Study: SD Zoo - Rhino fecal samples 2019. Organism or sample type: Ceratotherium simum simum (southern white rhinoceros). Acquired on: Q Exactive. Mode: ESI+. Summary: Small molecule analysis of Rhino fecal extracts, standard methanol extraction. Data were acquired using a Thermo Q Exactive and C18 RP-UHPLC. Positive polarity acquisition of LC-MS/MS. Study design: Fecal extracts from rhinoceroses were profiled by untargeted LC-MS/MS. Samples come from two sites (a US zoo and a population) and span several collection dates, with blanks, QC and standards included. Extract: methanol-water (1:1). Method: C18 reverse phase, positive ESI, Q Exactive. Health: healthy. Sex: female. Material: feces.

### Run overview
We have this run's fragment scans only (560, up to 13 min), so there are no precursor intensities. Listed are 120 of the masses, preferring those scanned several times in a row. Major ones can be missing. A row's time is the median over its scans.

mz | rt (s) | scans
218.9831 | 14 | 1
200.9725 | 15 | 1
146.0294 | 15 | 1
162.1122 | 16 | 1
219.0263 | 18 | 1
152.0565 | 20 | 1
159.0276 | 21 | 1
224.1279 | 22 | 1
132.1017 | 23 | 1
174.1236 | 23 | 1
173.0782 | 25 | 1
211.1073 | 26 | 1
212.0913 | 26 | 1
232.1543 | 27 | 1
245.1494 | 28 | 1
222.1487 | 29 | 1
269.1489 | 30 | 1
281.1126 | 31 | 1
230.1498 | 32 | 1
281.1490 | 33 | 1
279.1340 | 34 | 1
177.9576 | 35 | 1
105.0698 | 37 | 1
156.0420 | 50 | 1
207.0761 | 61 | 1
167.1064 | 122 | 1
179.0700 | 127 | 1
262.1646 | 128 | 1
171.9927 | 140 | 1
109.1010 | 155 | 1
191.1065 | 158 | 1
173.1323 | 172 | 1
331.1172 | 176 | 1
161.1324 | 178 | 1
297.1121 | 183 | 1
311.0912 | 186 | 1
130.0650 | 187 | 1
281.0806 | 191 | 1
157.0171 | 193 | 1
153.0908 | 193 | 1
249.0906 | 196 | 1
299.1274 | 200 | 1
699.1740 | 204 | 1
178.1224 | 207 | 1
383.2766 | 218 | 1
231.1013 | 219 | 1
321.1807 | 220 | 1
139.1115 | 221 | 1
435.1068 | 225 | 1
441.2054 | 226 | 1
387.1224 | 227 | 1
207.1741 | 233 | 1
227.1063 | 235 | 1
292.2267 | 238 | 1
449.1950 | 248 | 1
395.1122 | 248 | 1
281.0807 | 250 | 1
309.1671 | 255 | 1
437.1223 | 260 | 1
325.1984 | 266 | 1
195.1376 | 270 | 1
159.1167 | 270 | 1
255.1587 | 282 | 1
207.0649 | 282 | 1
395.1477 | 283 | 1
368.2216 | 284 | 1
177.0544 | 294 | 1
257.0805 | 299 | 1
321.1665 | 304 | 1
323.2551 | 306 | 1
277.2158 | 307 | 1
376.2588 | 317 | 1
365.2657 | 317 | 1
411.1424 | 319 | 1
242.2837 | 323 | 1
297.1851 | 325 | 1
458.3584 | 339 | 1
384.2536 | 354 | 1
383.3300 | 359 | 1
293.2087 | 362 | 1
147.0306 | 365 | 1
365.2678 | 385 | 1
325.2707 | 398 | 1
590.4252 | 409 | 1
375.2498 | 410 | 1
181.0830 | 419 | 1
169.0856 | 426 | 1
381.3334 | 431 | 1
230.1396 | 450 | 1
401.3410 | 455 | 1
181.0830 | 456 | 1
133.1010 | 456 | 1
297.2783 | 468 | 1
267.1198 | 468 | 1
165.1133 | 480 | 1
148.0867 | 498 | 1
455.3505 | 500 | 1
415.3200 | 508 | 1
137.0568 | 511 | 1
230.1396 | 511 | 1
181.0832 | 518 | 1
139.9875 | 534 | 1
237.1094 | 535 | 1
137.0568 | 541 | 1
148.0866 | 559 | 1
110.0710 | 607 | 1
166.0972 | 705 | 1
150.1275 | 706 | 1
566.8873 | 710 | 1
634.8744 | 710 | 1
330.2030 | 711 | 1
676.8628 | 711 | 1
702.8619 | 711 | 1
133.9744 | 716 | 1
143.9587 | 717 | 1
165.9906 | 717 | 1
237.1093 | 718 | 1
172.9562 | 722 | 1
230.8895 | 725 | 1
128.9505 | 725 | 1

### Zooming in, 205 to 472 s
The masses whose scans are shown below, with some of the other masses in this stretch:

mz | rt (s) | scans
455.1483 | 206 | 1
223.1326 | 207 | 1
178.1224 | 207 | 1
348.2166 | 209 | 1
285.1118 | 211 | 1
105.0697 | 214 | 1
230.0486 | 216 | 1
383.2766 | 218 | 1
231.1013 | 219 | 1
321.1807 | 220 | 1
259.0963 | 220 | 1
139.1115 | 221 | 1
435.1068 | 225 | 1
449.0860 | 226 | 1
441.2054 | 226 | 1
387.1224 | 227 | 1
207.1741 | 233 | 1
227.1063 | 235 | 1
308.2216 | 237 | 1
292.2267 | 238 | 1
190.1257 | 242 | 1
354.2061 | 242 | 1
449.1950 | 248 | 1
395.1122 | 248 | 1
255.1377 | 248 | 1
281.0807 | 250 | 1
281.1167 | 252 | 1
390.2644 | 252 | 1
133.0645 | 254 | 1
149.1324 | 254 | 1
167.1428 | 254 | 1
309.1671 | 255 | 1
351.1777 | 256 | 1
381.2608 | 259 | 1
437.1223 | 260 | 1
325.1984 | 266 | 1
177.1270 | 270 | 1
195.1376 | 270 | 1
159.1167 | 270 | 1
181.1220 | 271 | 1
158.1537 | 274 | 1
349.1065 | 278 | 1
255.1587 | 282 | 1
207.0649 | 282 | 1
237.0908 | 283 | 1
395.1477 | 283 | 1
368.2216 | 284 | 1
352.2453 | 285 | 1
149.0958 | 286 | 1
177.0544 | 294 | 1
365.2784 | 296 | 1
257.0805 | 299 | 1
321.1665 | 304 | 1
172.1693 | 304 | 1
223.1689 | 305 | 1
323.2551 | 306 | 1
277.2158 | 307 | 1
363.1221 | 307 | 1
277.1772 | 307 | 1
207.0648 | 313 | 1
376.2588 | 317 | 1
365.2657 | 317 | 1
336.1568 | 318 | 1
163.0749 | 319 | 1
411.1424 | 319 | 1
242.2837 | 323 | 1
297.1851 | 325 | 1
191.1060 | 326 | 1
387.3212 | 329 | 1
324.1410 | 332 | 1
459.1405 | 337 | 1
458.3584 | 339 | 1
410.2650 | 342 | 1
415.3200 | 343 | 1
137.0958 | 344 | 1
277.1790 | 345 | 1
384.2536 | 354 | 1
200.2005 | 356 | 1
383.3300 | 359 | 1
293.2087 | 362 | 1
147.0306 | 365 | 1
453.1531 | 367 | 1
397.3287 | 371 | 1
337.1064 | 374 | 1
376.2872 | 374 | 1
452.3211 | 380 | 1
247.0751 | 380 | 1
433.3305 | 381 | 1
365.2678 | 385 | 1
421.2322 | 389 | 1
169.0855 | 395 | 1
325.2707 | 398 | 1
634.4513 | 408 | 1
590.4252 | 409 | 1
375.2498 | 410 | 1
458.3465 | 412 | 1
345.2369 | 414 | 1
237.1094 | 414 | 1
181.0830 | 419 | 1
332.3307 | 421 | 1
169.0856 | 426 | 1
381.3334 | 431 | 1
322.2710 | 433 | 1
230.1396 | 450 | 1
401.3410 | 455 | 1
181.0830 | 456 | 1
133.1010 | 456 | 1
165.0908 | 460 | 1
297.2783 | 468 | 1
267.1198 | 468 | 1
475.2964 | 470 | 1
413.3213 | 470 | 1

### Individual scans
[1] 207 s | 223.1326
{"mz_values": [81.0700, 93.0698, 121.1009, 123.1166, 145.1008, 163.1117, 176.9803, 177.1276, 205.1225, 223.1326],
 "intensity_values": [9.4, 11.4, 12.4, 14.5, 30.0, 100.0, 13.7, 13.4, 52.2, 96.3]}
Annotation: Ion formula C13H19O3+; adduct and structure open. (p = 0.99).
Peak assignments:
- 81.0700 C6H9+
- 93.0698 C7H9+
- 121.1009 C9H13+
- 123.1166 C9H15+
- 145.1008 C11H13+
- 163.1117 C11H15O+
- 177.1276 C12H17O+
- 205.1225 C13H17O2+
- 223.1326 precursor

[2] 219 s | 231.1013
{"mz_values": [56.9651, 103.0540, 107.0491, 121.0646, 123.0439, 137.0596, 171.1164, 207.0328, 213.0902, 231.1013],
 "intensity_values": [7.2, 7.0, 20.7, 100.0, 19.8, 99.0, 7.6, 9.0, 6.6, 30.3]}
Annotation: Formula C14H14O3, ion [M+H]+. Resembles Dihydroresveratrol (Oc1ccc(CCc2cc(O)cc(O)c2)cc1) but not peak for peak; possibly an isomer.
Peak assignments:
- 107.0491 C7H7O+
- 121.0646 C8H9O+
- 137.0596 C8H9O2+
- 213.0902 C14H13O2+
- 231.1013 precursor

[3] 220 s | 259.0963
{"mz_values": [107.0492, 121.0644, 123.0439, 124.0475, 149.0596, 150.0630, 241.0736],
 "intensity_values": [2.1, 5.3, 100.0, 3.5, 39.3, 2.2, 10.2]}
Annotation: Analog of Equol (Oc1ccc(C2COc3cc(O)ccc3C2)cc1); mass difference +15.9949, +O. (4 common, 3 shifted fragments) Ion C15H15O4+, neutral C15H14O4. The scaffold is a hypothesis.
Peak assignments:
- 107.0492 C7H7O+
- 121.0644 C8H9O+
- 123.0439 C7H7O2+
- 149.0596 C9H9O2+

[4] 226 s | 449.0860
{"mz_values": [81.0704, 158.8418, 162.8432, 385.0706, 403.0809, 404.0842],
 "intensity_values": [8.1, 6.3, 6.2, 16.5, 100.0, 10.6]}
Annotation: Ion C24H17O9+, likely [M+H]+ of C24H16O9; structure open. (p = 0.96).
Ranked candidates for C24H16O9 [M+H]+:
- CC(C(=O)O)c1c(O)cc2c(c1C(=O)O)C1(OC(=O)c3ccccc31)c1ccc(O)cc1O2 (0.04)
- 11-O-Demethyl-6-deoxypradinone I, Cc1cc2c(c(O)c1C(=O)O)-c1c(cc3c(c1O)C(=O)c1cc(O)cc(O)c1C3=O)CC2O (0.04)
- CC(C(=O)O)c1ccc2c(c1C(=O)O)C(=O)OC21c2ccc(O)cc2Oc2cc(O)ccc21 (0.04)
- none of these (0.88)
Peak assignments:
- 385.0706 C23H13O6+
- 403.0809 C23H15O7+

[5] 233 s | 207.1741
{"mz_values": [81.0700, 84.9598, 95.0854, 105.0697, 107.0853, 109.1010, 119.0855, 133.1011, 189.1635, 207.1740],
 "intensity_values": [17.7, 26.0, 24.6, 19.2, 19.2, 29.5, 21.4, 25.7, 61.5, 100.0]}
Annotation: Ion C14H23O+, likely [M+H]+ of C14H22O; structure open. (p = 0.73).
Peak assignments:
- 81.0700 C6H9+
- 95.0854 C7H11+
- 105.0697 C8H9+
- 107.0853 C8H11+
- 109.1010 C8H13+
- 119.0855 C9H11+
- 133.1011 C10H13+
- 189.1635 C14H21+
- 207.1740 precursor

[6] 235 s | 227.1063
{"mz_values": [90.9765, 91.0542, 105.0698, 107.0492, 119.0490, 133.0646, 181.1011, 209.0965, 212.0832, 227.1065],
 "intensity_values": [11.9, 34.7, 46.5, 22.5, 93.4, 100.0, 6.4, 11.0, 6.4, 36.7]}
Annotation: Ion C15H15O2+, likely [M+H]+ of C15H14O2; structure open. (p = 0.86). Likely class: Stilbenes.
Peak assignments:
- 91.0542 C7H7+
- 105.0698 C8H9+
- 107.0492 C7H7O+
- 119.0490 C8H7O+
- 133.0646 C9H9O+
- 181.1011 C14H13+
- 209.0965 C15H13O+
- 227.1065 precursor

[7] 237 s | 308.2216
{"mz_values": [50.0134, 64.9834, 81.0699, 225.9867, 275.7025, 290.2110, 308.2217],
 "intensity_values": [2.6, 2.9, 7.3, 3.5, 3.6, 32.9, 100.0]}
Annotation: Ion formula C18H30NO3+; adduct and structure open. (p = 0.98).
Ranked candidates for C18H29NO3 [M+H]+:
- O=C(O)CC1(CN2CC3(CCCCC3)CC2=O)CCCCC1 (0.17)
- 2-(azepan-1-yl)-1-(3,4-diethoxyphenyl)ethanol, CCOc1ccc(C(O)CN2CCCCCC2)cc1OCC (0.04)
- none of these (0.79)
Peak assignments:
- 81.0699 C6H9+
- 290.2110 C18H28NO2+
- 308.2217 precursor

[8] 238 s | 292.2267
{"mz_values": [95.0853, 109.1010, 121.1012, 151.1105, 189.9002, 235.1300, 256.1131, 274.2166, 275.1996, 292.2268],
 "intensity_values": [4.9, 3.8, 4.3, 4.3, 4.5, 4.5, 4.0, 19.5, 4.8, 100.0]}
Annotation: Ion formula C18H30NO2+; adduct and structure open. (p = 0.98).
Peak assignments:
- 95.0853 C7H11+
- 109.1010 C8H13+
- 121.1012 C9H13+
- 274.2166 C18H28NO+
- 275.1996 C18H27O2+
- 292.2268 precursor

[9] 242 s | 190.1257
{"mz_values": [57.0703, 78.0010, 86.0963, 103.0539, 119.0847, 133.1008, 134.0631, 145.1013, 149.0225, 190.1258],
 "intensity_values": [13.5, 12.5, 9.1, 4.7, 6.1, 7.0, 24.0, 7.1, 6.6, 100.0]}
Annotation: Ion formula C9H20NOS+; adduct and structure open. (p = 0.99).
Peak assignments:
- 57.0703 C4H9+
- 78.0010 CH4NOS+
- 86.0963 C5H12N+
- 134.0631 C5H12NOS+
- 190.1258 precursor

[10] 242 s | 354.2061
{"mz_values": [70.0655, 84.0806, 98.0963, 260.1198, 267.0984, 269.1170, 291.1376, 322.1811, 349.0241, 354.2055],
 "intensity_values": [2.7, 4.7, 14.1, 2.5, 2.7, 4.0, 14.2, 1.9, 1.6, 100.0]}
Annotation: Ion formula C22H28NO3+; adduct and structure open. (p = 0.96).
Peak assignments:
- 70.0655 C4H8N+
- 84.0806 C5H10N+
- 98.0963 C6H12N+
- 260.1198 C19H16O+•
- 269.1170 C17H17O3+
- 291.1376 C20H19O2+
- 354.2055 precursor

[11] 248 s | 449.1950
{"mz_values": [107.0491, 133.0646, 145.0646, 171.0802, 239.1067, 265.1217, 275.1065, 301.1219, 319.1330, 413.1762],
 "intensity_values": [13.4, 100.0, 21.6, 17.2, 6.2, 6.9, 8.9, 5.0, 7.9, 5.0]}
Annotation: Ion C27H29O6+, likely [M+H]+ of C27H28O6; structure open. (p = 0.90).
Peak assignments:
- 107.0491 C7H7O+
- 133.0646 C9H9O+
- 145.0646 C10H9O+
- 171.0802 C12H11O+
- 239.1067 C16H15O2+
- 265.1217 C18H17O2+
- 275.1065 C19H15O2+
- 301.1219 C21H17O2+
- 319.1330 C21H19O3+

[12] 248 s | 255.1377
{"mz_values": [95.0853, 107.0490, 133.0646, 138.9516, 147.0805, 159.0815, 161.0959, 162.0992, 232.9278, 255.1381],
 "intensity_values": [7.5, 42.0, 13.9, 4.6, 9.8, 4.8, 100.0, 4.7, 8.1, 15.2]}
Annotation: Ion formula C17H19O2+; adduct and structure open. (p = 1.00).
Peak assignments:
- 95.0853 C7H11+
- 107.0490 C7H7O+
- 133.0646 C9H9O+
- 147.0805 C10H11O+
- 161.0959 C11H13O+
- 255.1381 precursor

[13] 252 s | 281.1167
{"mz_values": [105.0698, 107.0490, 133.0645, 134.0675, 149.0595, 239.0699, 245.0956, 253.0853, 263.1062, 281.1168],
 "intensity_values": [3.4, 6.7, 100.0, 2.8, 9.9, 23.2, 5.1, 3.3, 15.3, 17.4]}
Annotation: Ion formula C18H17O3+; adduct and structure open. (p = 0.98).
Peak assignments:
- 107.0490 C7H7O+
- 133.0645 C9H9O+
- 149.0595 C9H9O2+
- 239.0699 C15H11O3+
- 245.0956 C18H13O+
- 263.1062 C18H15O2+
- 281.1168 precursor

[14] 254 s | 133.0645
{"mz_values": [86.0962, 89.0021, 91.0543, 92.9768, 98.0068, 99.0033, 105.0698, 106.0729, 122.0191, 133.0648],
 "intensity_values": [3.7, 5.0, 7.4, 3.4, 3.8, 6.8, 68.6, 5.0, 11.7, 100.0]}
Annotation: Ion formula C9H9O+; adduct and structure open. (p = 1.00).
Peak assignments:
- 91.0543 C7H7+
- 105.0698 C8H9+
- 133.0648 precursor

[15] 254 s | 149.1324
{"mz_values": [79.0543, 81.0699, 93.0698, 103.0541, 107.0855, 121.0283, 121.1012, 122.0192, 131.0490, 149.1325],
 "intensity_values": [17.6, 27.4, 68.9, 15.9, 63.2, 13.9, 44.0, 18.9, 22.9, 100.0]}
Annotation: Ion formula C11H17+; adduct and structure open. (p = 1.00).
Peak assignments:
- 79.0543 C6H7+
- 81.0699 C6H9+
- 93.0698 C7H9+
- 107.0855 C8H11+
- 121.1012 C9H13+
- 149.1325 precursor

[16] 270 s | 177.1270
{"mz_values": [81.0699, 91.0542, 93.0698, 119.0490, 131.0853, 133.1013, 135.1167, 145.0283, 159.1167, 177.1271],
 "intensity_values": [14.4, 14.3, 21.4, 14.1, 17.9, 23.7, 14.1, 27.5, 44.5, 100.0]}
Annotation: Ion formula C12H17O+; adduct and structure open. (p = 1.00).
Peak assignments:
- 81.0699 C6H9+
- 91.0542 C7H7+
- 93.0698 C7H9+
- 119.0490 C8H7O+
- 131.0853 C10H11+
- 133.1013 C10H13+
- 135.1167 C10H15+
- 159.1167 C12H15+
- 177.1271 precursor

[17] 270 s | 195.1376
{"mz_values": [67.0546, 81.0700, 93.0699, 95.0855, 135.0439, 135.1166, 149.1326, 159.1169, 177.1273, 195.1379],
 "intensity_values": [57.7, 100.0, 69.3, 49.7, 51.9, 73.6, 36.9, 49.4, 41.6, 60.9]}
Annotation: Ion formula C12H19O2+; adduct and structure open. (p = 1.00).
Peak assignments:
- 67.0546 C5H7+
- 81.0700 C6H9+
- 93.0699 C7H9+
- 95.0855 C7H11+
- 135.1166 C10H15+
- 149.1326 C11H17+
- 159.1169 C12H15+
- 177.1273 C12H17O+
- 195.1379 precursor

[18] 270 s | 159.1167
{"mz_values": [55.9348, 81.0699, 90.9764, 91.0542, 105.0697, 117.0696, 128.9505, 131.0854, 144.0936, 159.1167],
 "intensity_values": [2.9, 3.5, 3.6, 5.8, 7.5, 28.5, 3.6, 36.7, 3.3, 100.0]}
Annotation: Ion formula C12H15+; adduct and structure open. (p = 1.00).
Peak assignments:
- 81.0699 C6H9+
- 91.0542 C7H7+
- 105.0697 C8H9+
- 117.0696 C9H9+
- 131.0854 C10H11+
- 159.1167 precursor

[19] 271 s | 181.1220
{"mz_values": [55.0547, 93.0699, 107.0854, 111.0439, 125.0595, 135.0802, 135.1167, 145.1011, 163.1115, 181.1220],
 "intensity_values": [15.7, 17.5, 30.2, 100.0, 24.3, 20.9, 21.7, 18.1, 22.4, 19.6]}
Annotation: Ion C11H17O2+, likely [M+H]+ of C11H16O2; structure open. (p = 0.84).
Peak assignments:
- 55.0547 C4H7+
- 93.0699 C7H9+
- 107.0854 C8H11+
- 111.0439 C6H7O2+
- 125.0595 C7H9O2+
- 135.0802 C9H11O+
- 135.1167 C10H15+
- 145.1011 C11H13+
- 163.1115 C11H15O+
- 181.1220 precursor

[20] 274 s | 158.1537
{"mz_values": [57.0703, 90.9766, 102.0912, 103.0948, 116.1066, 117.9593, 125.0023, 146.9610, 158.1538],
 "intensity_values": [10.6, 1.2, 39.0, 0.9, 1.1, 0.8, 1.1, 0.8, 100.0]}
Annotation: Ion C9H20NO+, likely [M+H]+ of C9H19NO; structure open. (p = 0.97).
Peak assignments:
- 57.0703 C4H9+
- 102.0912 C5H12NO+
- 158.1538 precursor

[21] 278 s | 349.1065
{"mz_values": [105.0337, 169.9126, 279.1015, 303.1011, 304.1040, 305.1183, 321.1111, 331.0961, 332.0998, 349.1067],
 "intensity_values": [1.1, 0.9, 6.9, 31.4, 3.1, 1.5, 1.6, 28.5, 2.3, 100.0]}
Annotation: Ion C21H17O5+, likely [M+H]+ of C21H16O5; structure open. (p = 0.95).
Ranked candidates for C21H16O5 [M+H]+:
- Cc1cc2oc(=O)c(CC(=O)O)c(C)c2c2occ(-c3ccccc3)c12 (0.12)
- Cc1c(CC(=O)O)c(=O)oc2c(C)c3occ(-c4ccccc4)c3cc12 (0.03)
- none of these (0.85)
Peak assignments:
- 279.1015 C18H15O3+
- 303.1011 C20H15O3+
- 321.1111 C20H17O4+
- 331.0961 C21H15O4+
- 349.1067 precursor

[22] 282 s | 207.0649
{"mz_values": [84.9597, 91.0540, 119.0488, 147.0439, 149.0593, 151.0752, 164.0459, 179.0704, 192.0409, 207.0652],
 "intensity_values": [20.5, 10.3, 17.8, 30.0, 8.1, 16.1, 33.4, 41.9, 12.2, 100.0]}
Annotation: Ion C11H11O4+, likely [M+H]+ of C11H10O4; structure open. (p = 0.94).
Peak assignments:
- 91.0540 C7H7+
- 119.0488 C8H7O+
- 147.0439 C9H7O2+
- 149.0593 C9H9O2+
- 151.0752 C9H11O2+
- 164.0459 C9H8O3+•
- 179.0704 C10H11O3+
- 192.0409 C10H8O4+•
- 207.0652 precursor

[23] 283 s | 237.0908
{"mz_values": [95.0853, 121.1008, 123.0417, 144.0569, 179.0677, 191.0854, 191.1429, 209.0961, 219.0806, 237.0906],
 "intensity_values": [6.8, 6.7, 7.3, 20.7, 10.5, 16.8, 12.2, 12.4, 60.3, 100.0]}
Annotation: Ion C16H13O2+, likely [M+H]+ of C16H12O2; structure open. (p = 0.98).
Peak assignments:
- 144.0569 C10H8O+•
- 191.0854 C15H11+
- 209.0961 C15H13O+
- 219.0806 C16H11O+
- 237.0906 precursor

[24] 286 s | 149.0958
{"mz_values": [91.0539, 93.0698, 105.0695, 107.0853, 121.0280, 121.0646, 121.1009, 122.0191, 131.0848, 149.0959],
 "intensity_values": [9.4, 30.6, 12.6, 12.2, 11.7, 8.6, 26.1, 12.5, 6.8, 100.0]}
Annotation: Ion formula C10H13O+; adduct and structure open. (p = 1.00).
Peak assignments:
- 91.0539 C7H7+
- 93.0698 C7H9+
- 105.0695 C8H9+
- 107.0853 C8H11+
- 121.0646 C8H9O+
- 121.1009 C9H13+
- 131.0848 C10H11+
- 149.0959 precursor

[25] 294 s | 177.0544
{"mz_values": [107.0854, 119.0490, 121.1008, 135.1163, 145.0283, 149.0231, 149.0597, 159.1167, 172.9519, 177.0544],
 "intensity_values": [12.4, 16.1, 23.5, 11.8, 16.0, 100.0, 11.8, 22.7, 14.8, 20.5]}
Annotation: Ion formula C10H9O3+; adduct and structure open. (p = 0.96).
Ranked candidates for C10H10O4 [M+H-H2O]+:
- Monoethyl phthalate, CCOC(=O)c1ccccc1C(=O)O (0.18)
- none of these (0.82)
Peak assignments:
- 119.0490 C8H7O+
- 145.0283 C9H5O2+
- 149.0231 C8H5O3+
- 149.0597 C9H9O2+
- 177.0544 precursor

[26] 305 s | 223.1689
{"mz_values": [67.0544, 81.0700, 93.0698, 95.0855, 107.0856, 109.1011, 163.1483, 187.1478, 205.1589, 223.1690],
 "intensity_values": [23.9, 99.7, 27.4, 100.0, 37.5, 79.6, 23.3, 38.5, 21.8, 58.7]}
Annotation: Ion formula C14H23O2+; adduct and structure open. (p = 1.00).
Peak assignments:
- 67.0544 C5H7+
- 81.0700 C6H9+
- 93.0698 C7H9+
- 95.0855 C7H11+
- 107.0856 C8H11+
- 109.1011 C8H13+
- 163.1483 C12H19+
- 187.1478 C14H19+
- 205.1589 C14H21O+
- 223.1690 precursor

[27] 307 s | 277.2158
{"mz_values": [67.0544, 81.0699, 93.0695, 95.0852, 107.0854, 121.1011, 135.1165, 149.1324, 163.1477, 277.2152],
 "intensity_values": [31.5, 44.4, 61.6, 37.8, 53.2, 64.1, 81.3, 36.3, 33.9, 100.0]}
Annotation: Ion formula C18H29O2+; adduct and structure open. (p = 1.00).
Peak assignments:
- 67.0544 C5H7+
- 81.0699 C6H9+
- 93.0695 C7H9+
- 95.0852 C7H11+
- 107.0854 C8H11+
- 121.1011 C9H13+
- 135.1165 C10H15+
- 149.1324 C11H17+
- 163.1477 C12H19+
- 277.2152 precursor

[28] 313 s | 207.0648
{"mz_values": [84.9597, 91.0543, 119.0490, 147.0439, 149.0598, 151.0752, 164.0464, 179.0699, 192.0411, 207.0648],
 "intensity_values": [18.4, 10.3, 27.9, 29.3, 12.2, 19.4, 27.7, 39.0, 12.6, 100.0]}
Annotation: Ion formula C11H11O4+; adduct and structure open. (p = 1.00).
Peak assignments:
- 91.0543 C7H7+
- 119.0490 C8H7O+
- 147.0439 C9H7O2+
- 149.0598 C9H9O2+
- 151.0752 C9H11O2+
- 164.0464 C9H8O3+•
- 179.0699 C10H11O3+
- 192.0411 C10H8O4+•
- 207.0648 precursor

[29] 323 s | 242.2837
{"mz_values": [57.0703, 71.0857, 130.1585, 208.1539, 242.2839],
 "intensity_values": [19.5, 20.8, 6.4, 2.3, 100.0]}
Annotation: Ion formula C16H36N+; adduct and structure open. (p = 1.00).
Peak assignments:
- 57.0703 C4H9+
- 71.0857 C5H11+
- 130.1585 C8H20N+
- 242.2839 precursor

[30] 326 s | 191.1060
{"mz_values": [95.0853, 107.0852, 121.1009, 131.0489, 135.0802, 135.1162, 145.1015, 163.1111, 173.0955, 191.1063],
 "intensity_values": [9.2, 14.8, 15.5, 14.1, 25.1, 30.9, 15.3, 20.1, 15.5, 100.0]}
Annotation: Ion formula C12H15O2+; adduct and structure open. (p = 1.00).
Peak assignments:
- 95.0853 C7H11+
- 107.0852 C8H11+
- 121.1009 C9H13+
- 131.0489 C9H7O+
- 135.0802 C9H11O+
- 135.1162 C10H15+
- 145.1015 C11H13+
- 163.1111 C11H15O+
- 173.0955 C12H13O+
- 191.1063 precursor

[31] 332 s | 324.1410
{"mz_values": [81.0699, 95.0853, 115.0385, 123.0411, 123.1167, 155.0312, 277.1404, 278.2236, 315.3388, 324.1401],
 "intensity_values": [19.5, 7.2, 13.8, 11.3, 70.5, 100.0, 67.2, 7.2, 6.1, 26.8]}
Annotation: Ion C14H23NNaO6+, likely [M+Na]+ of C14H23NO6; structure open. (p = 0.95).
Peak assignments:
- 81.0699 C6H9+
- 95.0853 C7H11+
- 115.0385 C5H7O3+
- 123.0411 C5H8NaO2+
- 123.1167 C9H15+
- 155.0312 C5H8NaO4+
- 324.1401 precursor

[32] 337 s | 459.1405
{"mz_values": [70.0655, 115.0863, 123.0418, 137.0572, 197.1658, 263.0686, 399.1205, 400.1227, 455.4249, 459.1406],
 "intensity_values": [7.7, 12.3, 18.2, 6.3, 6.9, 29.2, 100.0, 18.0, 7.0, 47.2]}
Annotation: Tentatively CC(=O)OC(C1COc2ccc3c(=O)cc(-c4ccccc4)oc3c21)C(C)(C)OC(C)=O (C25H24O7, [M+Na]+). Another ion of the same compound would help confirm this. (p = 0.51).
Peak assignments:
- 123.0418 C5H8NaO2+
- 137.0572 C6H10NaO2+
- 263.0686 C15H12NaO3+
- 399.1205 C23H20NaO5+
- 459.1406 precursor

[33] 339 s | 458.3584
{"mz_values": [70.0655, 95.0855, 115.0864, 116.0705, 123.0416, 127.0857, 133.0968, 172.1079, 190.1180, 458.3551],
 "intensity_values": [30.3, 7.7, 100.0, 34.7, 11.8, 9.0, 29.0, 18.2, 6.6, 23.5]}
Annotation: Ion formula C24H48N3O5+; adduct and structure open. (p = 1.00).
Peak assignments:
- 70.0655 C4H8N+
- 95.0855 C7H11+
- 115.0864 C5H11N2O+
- 116.0705 C5H10NO2+
- 123.0416 C5H5N3O+•
- 127.0857 C6H11N2O+
- 133.0968 C5H13N2O2+
- 172.1079 C7H14N3O2+
- 190.1180 C7H16N3O3+
- 458.3551 precursor

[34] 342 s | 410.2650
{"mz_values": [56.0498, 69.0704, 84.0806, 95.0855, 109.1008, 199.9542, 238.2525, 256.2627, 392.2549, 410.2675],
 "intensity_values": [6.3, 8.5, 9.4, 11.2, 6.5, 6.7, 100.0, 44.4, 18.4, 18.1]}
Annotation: [M+H]+ of LPE O-14:1, C19H40NO6P. (p = 0.92).
Peak assignments:
- 56.0498 C3H6N+
- 69.0704 C5H9+
- 84.0806 C5H10N+
- 95.0855 C7H11+
- 109.1008 C8H13+
- 238.2525 C16H32N+
- 256.2627 C16H34NO+
- 392.2549 C19H39NO5P+
- 410.2675 precursor

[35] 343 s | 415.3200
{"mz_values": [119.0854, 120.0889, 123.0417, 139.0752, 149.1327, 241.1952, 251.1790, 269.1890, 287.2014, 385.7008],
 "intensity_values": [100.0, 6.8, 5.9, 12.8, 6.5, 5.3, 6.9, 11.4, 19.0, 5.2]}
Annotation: Ion formula C27H43O3+; adduct and structure open. (p = 0.97).
Peak assignments:
- 119.0854 C9H11+
- 139.0752 C8H11O2+
- 149.1327 C11H17+
- 241.1952 C18H25+
- 269.1890 C19H25O+
- 287.2014 C19H27O2+

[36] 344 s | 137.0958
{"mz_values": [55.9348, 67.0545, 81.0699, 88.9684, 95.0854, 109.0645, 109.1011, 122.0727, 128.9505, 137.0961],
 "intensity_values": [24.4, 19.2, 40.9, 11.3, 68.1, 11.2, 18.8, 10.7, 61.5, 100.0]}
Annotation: Ion formula C9H13O+; adduct and structure open. (p = 1.00).
Peak assignments:
- 67.0545 C5H7+
- 81.0699 C6H9+
- 95.0854 C7H11+
- 109.0645 C7H9O+
- 109.1011 C8H13+
- 122.0727 C8H10O+•
- 137.0961 precursor

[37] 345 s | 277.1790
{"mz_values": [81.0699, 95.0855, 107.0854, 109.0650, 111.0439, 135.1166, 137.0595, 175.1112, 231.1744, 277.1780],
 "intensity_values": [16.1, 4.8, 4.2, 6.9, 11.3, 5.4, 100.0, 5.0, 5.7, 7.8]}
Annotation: Ion formula C17H25O3+; adduct and structure open. (p = 1.00).
Peak assignments:
- 81.0699 C6H9+
- 95.0855 C7H11+
- 107.0854 C8H11+
- 109.0650 C7H9O+
- 111.0439 C6H7O2+
- 135.1166 C10H15+
- 137.0595 C8H9O2+
- 175.1112 C12H15O+
- 231.1744 C16H23O+
- 277.1780 precursor

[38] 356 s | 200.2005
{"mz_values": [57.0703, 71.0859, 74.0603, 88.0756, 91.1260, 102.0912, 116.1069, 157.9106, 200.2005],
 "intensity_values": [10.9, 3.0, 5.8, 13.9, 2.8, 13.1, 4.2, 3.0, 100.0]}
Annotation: Ion C12H26NO+, likely [M+H]+ of C12H25NO; structure open. (p = 0.97).
Ranked candidates for C12H25NO [M+H]+:
- Dodecanamide, CCCCCCCCCCCC(N)=O (0.38)
- N,N-Dimethyldecanamide, CCCCCCCCCC(=O)N(C)C (0.06)
- none of these (0.56)
Peak assignments:
- 57.0703 C4H9+
- 71.0859 C5H11+
- 74.0603 C3H8NO+
- 88.0756 C4H10NO+
- 102.0912 C5H12NO+
- 116.1069 C6H14NO+
- 200.2005 precursor

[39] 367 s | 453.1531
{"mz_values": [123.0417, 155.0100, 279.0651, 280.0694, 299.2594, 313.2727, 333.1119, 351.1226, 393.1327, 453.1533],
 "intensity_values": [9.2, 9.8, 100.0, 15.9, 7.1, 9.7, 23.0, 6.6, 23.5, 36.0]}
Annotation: Ion formula C25H25O8+; adduct and structure open. (p = 0.99).
Peak assignments:
- 279.0651 C17H11O4+
- 333.1119 C21H17O4+
- 351.1226 C21H19O5+
- 393.1327 C23H21O6+
- 453.1533 precursor

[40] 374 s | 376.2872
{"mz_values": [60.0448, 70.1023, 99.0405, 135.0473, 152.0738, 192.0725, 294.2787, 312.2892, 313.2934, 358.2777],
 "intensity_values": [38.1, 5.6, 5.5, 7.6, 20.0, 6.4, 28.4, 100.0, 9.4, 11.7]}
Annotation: Ion C20H42NO3S+, likely [M+H]+ of C20H41NO3S; structure open. (p = 0.85).
Peak assignments:
- 60.0448 C2H6NO+
- 135.0473 C5H11O2S+
- 152.0738 C5H14NO2S+
- 294.2787 C19H36NO+
- 312.2892 C19H38NO2+
- 358.2777 C20H40NO2S+

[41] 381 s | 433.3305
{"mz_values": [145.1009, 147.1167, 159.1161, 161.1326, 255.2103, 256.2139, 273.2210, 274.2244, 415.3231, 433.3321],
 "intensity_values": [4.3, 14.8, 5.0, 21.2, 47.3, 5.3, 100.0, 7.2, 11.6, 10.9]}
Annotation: Ion formula C27H45O4+; adduct and structure open. (p = 1.00).
Peak assignments:
- 145.1009 C11H13+
- 147.1167 C11H15+
- 159.1161 C12H15+
- 161.1326 C12H17+
- 255.2103 C19H27+
- 273.2210 C19H29O+
- 433.3321 precursor

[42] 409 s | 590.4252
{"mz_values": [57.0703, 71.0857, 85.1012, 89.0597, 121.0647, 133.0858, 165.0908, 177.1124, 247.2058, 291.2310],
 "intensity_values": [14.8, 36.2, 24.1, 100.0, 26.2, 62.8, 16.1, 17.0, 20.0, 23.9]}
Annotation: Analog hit: Nonoxynol-9 | CCCCCCCCCc1ccc(OCCOCCOCCOCCOCCOCCOCCOCCOCCO)cc1 | [M+NH4]+ | delta -44.0262 | -C2H4O. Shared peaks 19, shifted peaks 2. Ion C31H60NO9+, neutral C31H56O9.
Peak assignments:
- 57.0703 C4H9+
- 71.0857 C5H11+
- 85.1012 C6H13+
- 121.0647 C8H9O+
- 165.0908 C10H13O2+
- 247.2058 C17H27O+
- 291.2310 C19H31O2+

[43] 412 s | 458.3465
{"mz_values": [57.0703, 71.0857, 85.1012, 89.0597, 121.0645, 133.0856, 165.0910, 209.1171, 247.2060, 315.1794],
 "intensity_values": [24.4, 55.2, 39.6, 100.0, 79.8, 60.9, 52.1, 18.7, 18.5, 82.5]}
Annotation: Ion formula C25H48NO6+; adduct and structure open. (p = 1.00). Likely class: Benzene and substituted derivatives.
Peak assignments:
- 57.0703 C4H9+
- 71.0857 C5H11+
- 85.1012 C6H13+
- 121.0645 C8H9O+
- 165.0910 C10H13O2+
- 209.1171 C12H17O3+
- 247.2060 C17H27O+
- 315.1794 C16H27O6+

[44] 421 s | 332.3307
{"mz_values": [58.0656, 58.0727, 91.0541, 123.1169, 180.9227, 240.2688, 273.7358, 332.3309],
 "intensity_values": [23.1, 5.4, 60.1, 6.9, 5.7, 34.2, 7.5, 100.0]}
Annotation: Ion formula C23H42N+; adduct and structure open. (p = 1.00).
Peak assignments:
- 58.0656 C3H8N+
- 91.0541 C7H7+
- 123.1169 C9H15+
- 240.2688 C16H34N+
- 332.3309 precursor

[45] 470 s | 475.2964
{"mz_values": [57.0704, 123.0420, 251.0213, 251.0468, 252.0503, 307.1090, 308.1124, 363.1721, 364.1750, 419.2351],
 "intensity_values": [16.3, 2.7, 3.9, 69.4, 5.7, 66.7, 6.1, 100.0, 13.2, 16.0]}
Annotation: Ion C28H44O4P+, likely [M+H]+ of C28H43O4P; structure open. (p = 0.90).
Peak assignments:
- 57.0704 C4H9+
- 251.0468 C12H12O4P+
- 307.1090 C16H20O4P+
- 363.1721 C20H28O4P+
- 419.2351 C24H36O4P+

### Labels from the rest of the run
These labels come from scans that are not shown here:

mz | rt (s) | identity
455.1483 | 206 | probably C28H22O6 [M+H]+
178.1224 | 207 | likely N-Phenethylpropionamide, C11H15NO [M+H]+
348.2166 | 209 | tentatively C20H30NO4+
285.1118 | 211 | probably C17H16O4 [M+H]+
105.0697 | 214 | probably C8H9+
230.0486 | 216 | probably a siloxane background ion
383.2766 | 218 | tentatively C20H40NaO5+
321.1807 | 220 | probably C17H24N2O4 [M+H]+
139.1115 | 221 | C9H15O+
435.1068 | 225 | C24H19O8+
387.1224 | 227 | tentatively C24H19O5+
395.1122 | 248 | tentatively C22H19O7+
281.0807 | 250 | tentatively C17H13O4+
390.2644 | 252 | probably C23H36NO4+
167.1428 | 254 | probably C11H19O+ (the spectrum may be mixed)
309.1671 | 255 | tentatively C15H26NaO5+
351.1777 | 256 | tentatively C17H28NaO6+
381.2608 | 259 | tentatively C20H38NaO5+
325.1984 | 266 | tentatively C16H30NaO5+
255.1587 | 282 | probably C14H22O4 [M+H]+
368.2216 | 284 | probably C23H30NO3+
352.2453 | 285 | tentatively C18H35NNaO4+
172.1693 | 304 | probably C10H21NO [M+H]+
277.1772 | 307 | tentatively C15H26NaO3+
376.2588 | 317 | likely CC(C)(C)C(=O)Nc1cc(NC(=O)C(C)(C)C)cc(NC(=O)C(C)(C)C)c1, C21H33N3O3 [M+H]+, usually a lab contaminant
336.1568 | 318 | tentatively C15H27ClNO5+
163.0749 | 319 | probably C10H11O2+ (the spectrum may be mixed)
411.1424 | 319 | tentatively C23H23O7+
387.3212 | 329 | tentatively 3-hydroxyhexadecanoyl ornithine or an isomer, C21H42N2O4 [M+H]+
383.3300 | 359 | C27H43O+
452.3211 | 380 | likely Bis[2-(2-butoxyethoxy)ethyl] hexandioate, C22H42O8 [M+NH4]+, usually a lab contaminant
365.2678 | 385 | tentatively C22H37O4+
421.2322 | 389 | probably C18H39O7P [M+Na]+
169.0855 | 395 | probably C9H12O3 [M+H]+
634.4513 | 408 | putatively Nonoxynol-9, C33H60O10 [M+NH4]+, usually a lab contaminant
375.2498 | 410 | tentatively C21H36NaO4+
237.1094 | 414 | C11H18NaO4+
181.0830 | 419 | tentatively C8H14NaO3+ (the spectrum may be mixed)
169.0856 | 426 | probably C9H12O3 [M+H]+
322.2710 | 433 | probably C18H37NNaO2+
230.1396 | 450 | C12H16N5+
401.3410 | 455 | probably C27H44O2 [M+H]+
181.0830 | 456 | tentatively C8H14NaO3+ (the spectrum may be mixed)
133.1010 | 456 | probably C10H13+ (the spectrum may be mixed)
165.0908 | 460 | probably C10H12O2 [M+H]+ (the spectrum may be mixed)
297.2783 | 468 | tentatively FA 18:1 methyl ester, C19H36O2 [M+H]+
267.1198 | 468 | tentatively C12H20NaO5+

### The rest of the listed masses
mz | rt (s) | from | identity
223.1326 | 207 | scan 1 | C13H19O3+
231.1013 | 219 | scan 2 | tentatively Dihydroresveratrol or an isomer, C14H14O3 [M+H]+
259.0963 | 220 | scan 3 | C15H15O4+
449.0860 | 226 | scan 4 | probably C24H16O9 [M+H]+
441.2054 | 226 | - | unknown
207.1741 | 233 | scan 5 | probably C14H22O [M+H]+
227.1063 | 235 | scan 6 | probably C15H14O2 [M+H]+
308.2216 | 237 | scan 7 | C18H30NO3+
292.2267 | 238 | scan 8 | C18H30NO2+
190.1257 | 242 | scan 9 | C9H20NOS+
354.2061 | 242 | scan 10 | C22H28NO3+
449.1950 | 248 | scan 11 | probably C27H28O6 [M+H]+
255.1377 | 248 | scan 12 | C17H19O2+
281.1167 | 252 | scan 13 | C18H17O3+
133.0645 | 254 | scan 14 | C9H9O+
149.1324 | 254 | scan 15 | C11H17+
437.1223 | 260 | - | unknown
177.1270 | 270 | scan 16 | C12H17O+
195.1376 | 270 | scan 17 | C12H19O2+
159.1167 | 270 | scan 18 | C12H15+
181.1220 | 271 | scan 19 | probably C11H16O2 [M+H]+
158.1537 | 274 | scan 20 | probably C9H19NO [M+H]+
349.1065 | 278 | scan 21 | probably C21H16O5 [M+H]+
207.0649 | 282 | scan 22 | probably C11H10O4 [M+H]+
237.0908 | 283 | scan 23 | probably C16H12O2 [M+H]+
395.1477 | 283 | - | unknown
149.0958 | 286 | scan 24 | C10H13O+
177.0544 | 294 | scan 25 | C10H9O3+
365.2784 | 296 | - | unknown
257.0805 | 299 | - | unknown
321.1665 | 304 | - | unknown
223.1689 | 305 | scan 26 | C14H23O2+
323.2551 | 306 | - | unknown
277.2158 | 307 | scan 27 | C18H29O2+
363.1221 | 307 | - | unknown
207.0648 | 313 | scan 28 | C11H11O4+
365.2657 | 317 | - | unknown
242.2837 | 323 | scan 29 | C16H36N+
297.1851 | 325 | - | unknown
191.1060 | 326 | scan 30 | C12H15O2+
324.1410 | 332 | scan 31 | probably C14H23NO6 [M+Na]+
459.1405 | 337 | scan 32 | tentatively CC(=O)OC(C1COc2ccc3c(=O)cc(-c4ccccc4)oc3c21)C(C)(C)OC(C)=O, C25H24O7 [M+Na]+
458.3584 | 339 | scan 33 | C24H48N3O5+
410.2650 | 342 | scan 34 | LPE O-14:1, C19H40NO6P [M+H]+
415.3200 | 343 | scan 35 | C27H43O3+
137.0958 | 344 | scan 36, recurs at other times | C9H13O+ (perhaps background, or a peak's tail)
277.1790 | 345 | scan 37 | C17H25O3+
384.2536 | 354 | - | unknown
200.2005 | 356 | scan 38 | probably C12H25NO [M+H]+
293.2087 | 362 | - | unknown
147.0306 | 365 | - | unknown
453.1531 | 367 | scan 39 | C25H25O8+
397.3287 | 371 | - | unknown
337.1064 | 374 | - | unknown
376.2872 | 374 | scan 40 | probably C20H41NO3S [M+H]+
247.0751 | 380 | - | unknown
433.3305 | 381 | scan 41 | C27H45O4+
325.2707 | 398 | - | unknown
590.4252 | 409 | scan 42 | probably C31H56O9 [M+NH4]+
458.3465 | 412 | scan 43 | C25H48NO6+
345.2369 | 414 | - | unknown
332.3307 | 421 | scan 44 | C23H42N+
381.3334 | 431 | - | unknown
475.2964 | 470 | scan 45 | probably C28H43O4P [M+H]+
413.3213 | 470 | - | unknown